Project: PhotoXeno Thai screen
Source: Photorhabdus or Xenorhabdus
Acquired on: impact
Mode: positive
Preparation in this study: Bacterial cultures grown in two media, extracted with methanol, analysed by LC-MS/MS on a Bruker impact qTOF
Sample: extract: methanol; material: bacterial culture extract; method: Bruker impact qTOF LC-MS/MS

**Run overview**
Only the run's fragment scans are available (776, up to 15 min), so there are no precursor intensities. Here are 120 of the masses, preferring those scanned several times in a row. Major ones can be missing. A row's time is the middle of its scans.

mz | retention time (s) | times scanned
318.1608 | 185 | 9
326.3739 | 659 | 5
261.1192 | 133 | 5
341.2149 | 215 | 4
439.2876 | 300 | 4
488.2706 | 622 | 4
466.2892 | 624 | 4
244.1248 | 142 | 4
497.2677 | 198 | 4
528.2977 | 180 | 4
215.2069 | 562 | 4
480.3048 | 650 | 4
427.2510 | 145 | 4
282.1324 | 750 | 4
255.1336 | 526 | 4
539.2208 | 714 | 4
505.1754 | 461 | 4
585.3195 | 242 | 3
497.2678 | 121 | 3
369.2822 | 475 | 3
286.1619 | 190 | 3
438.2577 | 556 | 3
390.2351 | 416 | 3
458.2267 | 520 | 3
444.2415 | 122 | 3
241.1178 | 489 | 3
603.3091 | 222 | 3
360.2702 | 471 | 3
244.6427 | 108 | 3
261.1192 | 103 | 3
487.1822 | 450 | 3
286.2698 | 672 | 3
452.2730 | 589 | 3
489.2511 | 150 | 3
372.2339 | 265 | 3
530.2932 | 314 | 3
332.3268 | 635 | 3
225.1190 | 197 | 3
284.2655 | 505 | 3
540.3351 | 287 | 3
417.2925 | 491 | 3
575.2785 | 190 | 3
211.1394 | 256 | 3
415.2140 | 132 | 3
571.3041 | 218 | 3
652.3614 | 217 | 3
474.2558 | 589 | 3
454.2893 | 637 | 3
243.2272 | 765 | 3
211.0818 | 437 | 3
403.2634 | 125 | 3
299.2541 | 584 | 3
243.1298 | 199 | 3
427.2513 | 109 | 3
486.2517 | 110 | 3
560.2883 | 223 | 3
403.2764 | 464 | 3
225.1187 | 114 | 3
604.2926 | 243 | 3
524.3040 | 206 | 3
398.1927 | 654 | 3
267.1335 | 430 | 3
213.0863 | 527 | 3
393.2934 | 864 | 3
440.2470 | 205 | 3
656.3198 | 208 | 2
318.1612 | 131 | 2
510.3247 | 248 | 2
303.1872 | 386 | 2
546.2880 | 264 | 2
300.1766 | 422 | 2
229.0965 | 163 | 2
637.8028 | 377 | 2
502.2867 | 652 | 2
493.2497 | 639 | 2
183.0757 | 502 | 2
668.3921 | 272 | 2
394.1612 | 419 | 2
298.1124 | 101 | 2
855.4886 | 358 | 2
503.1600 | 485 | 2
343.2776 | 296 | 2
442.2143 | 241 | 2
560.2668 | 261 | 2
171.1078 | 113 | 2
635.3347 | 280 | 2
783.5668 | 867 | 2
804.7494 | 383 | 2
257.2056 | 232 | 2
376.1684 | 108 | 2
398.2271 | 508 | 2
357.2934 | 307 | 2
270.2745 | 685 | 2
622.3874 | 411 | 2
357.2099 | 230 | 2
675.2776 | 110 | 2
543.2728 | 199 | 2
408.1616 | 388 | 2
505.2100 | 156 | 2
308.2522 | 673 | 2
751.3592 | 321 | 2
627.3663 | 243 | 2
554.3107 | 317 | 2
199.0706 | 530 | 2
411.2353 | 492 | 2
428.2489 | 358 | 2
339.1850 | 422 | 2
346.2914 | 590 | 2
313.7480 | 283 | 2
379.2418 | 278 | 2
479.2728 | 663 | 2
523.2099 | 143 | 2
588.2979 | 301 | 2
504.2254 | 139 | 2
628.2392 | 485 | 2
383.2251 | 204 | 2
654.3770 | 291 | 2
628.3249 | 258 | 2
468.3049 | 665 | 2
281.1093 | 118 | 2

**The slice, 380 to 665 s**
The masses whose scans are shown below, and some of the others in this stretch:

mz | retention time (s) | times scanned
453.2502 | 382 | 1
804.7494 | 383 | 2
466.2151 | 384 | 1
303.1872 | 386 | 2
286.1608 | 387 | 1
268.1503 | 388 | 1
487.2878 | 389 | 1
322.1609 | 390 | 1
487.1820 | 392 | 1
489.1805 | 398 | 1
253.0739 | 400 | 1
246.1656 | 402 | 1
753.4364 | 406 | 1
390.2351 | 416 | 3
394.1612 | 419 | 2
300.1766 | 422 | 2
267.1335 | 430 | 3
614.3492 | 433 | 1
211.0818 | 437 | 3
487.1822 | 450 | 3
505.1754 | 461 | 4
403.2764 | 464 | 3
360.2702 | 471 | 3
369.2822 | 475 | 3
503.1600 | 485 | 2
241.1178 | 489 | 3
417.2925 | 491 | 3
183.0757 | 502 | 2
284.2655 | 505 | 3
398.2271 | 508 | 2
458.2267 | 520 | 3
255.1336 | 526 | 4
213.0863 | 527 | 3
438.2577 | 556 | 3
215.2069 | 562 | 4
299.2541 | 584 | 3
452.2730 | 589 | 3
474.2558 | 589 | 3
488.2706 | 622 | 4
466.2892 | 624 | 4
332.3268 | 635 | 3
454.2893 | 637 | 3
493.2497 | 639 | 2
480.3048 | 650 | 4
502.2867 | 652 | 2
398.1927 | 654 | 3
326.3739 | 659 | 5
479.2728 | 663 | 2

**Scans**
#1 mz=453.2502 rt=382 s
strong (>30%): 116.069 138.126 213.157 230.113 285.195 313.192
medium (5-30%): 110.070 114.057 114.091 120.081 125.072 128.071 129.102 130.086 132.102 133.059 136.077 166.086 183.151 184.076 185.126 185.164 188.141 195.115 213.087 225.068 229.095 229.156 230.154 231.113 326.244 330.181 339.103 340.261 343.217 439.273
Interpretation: Low-mass fragments fit 116.069 C5H10NO2+. No formula scored well. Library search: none.

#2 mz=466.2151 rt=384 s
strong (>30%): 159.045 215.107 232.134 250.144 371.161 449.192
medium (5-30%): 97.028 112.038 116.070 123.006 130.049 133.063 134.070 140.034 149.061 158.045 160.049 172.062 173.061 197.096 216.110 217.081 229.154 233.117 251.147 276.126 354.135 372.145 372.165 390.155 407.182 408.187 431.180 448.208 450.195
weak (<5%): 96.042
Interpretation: [M+NH4]+ of C22H28N2O8; a weak lead is CC(=O)NC1CC(=O)OC1C(O)C(=O)NC(CC(C)C)C1Cc2cccc(O)c2C(=O)O1 or something close to it. Estimated probability 0.51.
Peak formulas, by exact mass:
  449.192 C22H29N2O8+
  448.208 C22H30N3O7+
  431.180 C22H27N2O7+
  407.182 C20H27N2O7+
  390.155 C20H24NO7+
  372.145 C20H22NO6+
  371.161 C20H23N2O5+
  354.135 C20H20NO5+
  250.144 C14H20NO3+
  233.117 C14H17O3+
  232.134 C14H18NO2+
  229.154 C11H21N2O3+
  217.081 C8H13N2O5+
  215.107 C14H15O2+
  197.096 C14H13O+
  159.045 C10H7O2+
  158.045 C6H8NO4+
  140.034 C6H6NO3+
  134.070 C7H8N3+
  133.063 C9H9O+
  130.049 C5H8NO3+
  116.070 C5H10NO2+
  112.038 C5H6NO2+
  97.028 C5H5O2+
  96.042 C5H6NO+
Structure candidates, most likely first:
  0.38 CC(=O)NC1CC(=O)OC1C(O)C(=O)NC(CC(C)C)C1Cc2cccc(O)c2C(=O)O1 as [M+NH4]+
  0.14 CC(=O)NC(CC(N)=O)C(O)C(O)C(=O)NC(CC(C)C)C1Cc2cccc(O)c2C(=O)O1 as [M+H]+
  0.48 other

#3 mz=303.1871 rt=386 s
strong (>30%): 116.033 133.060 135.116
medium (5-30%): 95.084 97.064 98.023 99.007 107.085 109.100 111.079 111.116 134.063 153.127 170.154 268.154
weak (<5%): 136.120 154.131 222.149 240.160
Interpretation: Likely formula C14H26N2O5 ([M+H]+, ion C14H27N2O5+). This scan alone may not settle the call. Estimated probability 0.76.
Peak formulas, by exact mass:
  268.154 C14H22NO4+
  170.154 C10H20NO+
  153.127 C10H17O+
  135.116 C10H15+
  133.060 C4H9N2O3+
  116.033 C4H6NO3+
  111.116 C8H15+
  111.079 C7H11O+
  109.100 C8H13+
  107.085 C8H11+
  99.007 C4H3O3+
  98.023 C4H4NO2+
  97.064 C6H9O+
  95.084 C7H11+

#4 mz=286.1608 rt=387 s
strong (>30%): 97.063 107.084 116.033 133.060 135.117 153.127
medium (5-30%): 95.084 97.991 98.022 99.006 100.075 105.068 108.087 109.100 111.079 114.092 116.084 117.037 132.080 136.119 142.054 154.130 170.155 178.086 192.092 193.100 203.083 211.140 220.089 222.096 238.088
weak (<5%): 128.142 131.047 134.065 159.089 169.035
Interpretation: Low-mass fragments fit 135.117 C10H15+, 114.092 C6H12NO+. No formula scored well. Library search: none.

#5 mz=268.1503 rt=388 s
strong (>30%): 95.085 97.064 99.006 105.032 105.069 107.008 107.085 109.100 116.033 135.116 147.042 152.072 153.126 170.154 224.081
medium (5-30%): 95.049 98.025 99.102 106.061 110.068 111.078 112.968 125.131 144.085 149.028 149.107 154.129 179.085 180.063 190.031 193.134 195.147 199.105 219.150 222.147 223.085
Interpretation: Mass differences fit CH2O2 to 222.147. Low-mass fragments fit 125.131 C9H17+, 116.033 C4H6NO3+. Tentative formulas, best first: C14H22NO4+, score 0.35. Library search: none.

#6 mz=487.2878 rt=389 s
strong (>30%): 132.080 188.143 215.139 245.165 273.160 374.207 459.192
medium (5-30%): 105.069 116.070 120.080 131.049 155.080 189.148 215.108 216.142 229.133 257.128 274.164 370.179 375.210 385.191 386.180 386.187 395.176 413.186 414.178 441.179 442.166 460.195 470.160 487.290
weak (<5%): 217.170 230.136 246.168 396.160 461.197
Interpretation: Likely formula C26H38N4O5 ([M+H]+, ion C26H39N4O5+). This scan alone may not settle the call. Estimated probability 0.72.
Peak formulas, by exact mass:
  487.290 precursor
  273.160 C16H21N2O2+
  245.165 C15H21N2O+
  229.133 C14H17N2O+
  217.170 C14H21N2+
  215.139 C10H19N2O3+
  215.108 C14H15O2+
  188.143 C13H18N+
  155.080 C7H11N2O2+
  132.080 C9H10N+
  131.049 C9H7O+
  116.070 C5H10NO2+
  105.069 C8H9+

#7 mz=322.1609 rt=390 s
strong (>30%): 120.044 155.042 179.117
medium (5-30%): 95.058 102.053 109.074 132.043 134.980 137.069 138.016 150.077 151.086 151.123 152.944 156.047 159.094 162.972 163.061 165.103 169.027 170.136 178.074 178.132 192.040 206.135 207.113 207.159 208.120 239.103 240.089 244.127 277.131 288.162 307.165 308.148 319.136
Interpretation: Low-mass fragments fit 151.123 C9H15N2+, 102.053 C4H8NO2+. No formula scored well. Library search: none.

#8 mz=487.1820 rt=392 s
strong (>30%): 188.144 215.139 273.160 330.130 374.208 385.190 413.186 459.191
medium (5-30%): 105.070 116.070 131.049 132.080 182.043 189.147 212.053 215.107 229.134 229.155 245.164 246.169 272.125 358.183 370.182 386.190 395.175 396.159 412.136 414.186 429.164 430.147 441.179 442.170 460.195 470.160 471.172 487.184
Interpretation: Mass differences fit NH3 to 470.160, CO to 459.191, CH2O2 to 441.179, C2H2O3 to 413.186. Low-mass fragments fit 116.070 C5H10NO2+. No formula scored well. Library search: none.

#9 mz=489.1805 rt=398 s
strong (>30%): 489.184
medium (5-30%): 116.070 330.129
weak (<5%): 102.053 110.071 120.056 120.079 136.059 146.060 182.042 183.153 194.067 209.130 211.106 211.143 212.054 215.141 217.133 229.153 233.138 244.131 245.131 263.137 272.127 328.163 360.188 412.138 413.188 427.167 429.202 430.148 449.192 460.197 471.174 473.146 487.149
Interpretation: Likely formula C22H30N2O9 ([M+Na]+, ion C22H30N2NaO9+). Another ion of the same compound would help confirm this. Estimated probability 0.92.
Peak formulas, by exact mass:
  489.184 precursor
  473.146 C21H26N2NaO9+
  471.174 C22H28N2NaO8+
  233.138 C11H21O5+
  217.133 C13H17N2O+
  212.054 C9H10NO5+
  146.060 C9H8NO+
  136.059 C4H10NO4+
  116.070 C5H10NO2+
  102.053 C4H8NO2+

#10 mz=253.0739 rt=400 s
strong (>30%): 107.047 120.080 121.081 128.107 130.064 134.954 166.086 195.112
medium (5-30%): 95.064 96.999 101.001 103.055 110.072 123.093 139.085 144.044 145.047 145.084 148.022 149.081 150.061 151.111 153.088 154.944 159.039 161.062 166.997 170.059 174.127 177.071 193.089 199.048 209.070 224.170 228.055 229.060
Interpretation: Low-mass fragments fit 123.093 C7H11N2+. No formula scored well. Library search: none.

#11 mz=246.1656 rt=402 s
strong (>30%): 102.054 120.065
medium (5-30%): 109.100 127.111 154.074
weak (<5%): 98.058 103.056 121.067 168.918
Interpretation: The ion is C12H24NO4+. Estimated probability 1.00.
Peak formulas, by exact mass:
  127.111 C8H15O+
  120.065 C4H10NO3+
  109.100 C8H13+
  102.054 C4H8NO2+

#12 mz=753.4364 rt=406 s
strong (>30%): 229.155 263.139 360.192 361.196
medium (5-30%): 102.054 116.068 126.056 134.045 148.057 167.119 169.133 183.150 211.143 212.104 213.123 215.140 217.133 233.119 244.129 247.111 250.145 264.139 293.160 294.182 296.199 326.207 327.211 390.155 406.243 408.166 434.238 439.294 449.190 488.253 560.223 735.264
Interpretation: Low-mass fragments fit 167.119 C9H15N2O+, 116.068 C5H10NO2+, 102.054 C4H8NO2+. No formula scored well. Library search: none.

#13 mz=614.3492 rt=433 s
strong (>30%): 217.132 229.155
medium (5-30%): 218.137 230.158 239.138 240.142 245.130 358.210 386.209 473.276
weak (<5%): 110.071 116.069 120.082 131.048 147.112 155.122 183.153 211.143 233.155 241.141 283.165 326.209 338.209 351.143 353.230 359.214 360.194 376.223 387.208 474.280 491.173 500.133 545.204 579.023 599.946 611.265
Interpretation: Likely formula C32H47N5O7 ([M+H]+, ion C32H48N5O7+). Estimated probability 0.94.
Peak formulas, by exact mass:
  386.209 C21H28N3O4+
  239.138 C12H19N2O3+
  217.132 C13H17N2O+

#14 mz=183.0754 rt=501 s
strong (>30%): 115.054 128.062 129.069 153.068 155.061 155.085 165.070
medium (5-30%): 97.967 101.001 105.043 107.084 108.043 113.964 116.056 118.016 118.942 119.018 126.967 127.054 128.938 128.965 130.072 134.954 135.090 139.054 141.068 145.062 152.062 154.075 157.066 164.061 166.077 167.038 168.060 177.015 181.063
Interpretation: Ion formula probably C8H11N2O3+. This spectrum alone may not be enough to confirm it. Some main peaks are unassigned, so the spectrum may be mixed.

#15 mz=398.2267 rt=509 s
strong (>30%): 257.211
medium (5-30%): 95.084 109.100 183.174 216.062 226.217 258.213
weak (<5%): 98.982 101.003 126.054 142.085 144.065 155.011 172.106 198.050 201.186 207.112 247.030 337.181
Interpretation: Level 3: LPE 12:0 | C17H36NO7P | [M+H]+.
Peak formulas, by exact mass:
  257.211 C15H29O3+
  226.217 C14H28NO+
  183.174 C12H23O+
  109.100 C8H13+
  95.084 C7H11+

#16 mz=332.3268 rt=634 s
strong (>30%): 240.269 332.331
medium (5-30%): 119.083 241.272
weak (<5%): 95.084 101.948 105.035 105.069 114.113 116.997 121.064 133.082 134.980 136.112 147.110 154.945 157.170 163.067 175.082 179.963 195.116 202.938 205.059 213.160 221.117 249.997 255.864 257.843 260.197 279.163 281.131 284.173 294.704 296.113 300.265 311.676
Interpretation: [M]+ of C23H42N; a weak lead is Benzyl-dimethyl-tetradecylammonium, CCCCCCCCCCCCCC[N+](C)(C)Cc1ccccc1 or something close to it. Estimated probability 0.58.
Peak formulas, by exact mass:
  332.331 precursor
  240.269 C16H34N+
  105.069 C8H9+

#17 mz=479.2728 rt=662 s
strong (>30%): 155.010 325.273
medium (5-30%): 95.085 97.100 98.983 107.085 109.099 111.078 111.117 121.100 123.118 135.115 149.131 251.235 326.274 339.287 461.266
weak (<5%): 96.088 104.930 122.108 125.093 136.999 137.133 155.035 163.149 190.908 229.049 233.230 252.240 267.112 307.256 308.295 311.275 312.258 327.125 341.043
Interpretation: The ion is C23H44O8P+. Estimated probability 0.91. Likely class: Glycerophospholipids.
Peak formulas, by exact mass:
  461.266 C23H42O7P+
  339.287 C21H39O3+
  325.273 C20H37O3+
  251.235 C17H31O+
  149.131 C11H17+
  136.999 C3H6O4P+
  135.115 C10H15+
  123.118 C9H15+
  121.100 C9H13+
  111.117 C8H15+
  111.078 C7H11O+
  109.099 C8H13+
  107.085 C8H11+
  98.983 H4O4P+
  97.100 C7H13+
  95.085 C7H11+

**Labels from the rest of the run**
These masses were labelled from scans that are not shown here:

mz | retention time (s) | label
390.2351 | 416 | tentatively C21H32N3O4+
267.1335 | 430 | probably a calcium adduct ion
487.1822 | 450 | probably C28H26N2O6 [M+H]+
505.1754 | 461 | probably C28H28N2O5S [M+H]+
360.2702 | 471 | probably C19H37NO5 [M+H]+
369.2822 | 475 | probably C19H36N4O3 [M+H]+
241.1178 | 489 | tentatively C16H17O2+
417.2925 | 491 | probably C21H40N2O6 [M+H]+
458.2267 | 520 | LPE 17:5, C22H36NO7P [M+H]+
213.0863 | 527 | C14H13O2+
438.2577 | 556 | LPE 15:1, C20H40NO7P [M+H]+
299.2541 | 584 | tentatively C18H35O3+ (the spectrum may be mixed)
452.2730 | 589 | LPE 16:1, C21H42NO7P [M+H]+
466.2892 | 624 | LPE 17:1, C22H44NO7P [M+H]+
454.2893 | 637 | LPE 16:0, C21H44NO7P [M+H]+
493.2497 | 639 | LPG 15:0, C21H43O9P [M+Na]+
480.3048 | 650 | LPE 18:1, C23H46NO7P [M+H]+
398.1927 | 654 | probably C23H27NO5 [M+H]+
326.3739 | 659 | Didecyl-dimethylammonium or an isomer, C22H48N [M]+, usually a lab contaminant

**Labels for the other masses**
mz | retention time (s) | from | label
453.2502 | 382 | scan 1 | unknown
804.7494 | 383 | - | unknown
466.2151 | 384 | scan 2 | tentatively CC(=O)NC1CC(=O)OC1C(O)C(=O)NC(CC(C)C)C1Cc2cccc(O)c2C(=O)O1 or an isomer, C22H28N2O8 [M+NH4]+
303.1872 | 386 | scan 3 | probably C14H26N2O5 [M+H]+
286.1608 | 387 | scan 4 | unknown
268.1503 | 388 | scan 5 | unknown
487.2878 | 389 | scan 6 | probably C26H38N4O5 [M+H]+
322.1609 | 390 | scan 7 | unknown
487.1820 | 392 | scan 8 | unknown
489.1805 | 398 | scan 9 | probably C22H30N2O9 [M+Na]+
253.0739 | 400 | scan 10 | unknown
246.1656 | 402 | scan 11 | C12H24NO4+
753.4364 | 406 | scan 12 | unknown
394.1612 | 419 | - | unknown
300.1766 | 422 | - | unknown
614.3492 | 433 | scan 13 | probably C32H47N5O7 [M+H]+
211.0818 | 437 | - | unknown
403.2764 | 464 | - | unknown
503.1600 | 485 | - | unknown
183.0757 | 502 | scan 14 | tentatively C8H11N2O3+ (the spectrum may be mixed)
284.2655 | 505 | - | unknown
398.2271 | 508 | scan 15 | LPE 12:0, C17H36NO7P [M+H]+
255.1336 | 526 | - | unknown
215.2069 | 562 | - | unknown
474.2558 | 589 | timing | probably [M+Na]+ of the molecule that gives 452.2730 (LPE 16:1)
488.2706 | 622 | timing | probably [M+Na]+ of the molecule that gives 466.2892 (LPE 17:1)
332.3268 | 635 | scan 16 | tentatively Benzyl-dimethyl-tetradecylammonium or an isomer, C23H42N [M]+, usually a lab contaminant
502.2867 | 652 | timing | probably [M+Na]+ of the molecule that gives 480.3048 (LPE 18:1)
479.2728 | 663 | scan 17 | C23H44O8P+

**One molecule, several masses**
- At 589 s, 2 masses probably come from one molecule, LPE 16:1 (C21H42NO7P): 452.2730 [M+H]+ and 474.2558 [M+Na]+.
- At 624 s, 2 masses probably come from one molecule, LPE 17:1 (C22H44NO7P): 466.2892 [M+H]+ and 488.2706 [M+Na]+.
- At 650 s, 2 masses probably come from one molecule, LPE 18:1 (C23H46NO7P): 480.3048 [M+H]+ and 502.2867 [M+Na]+.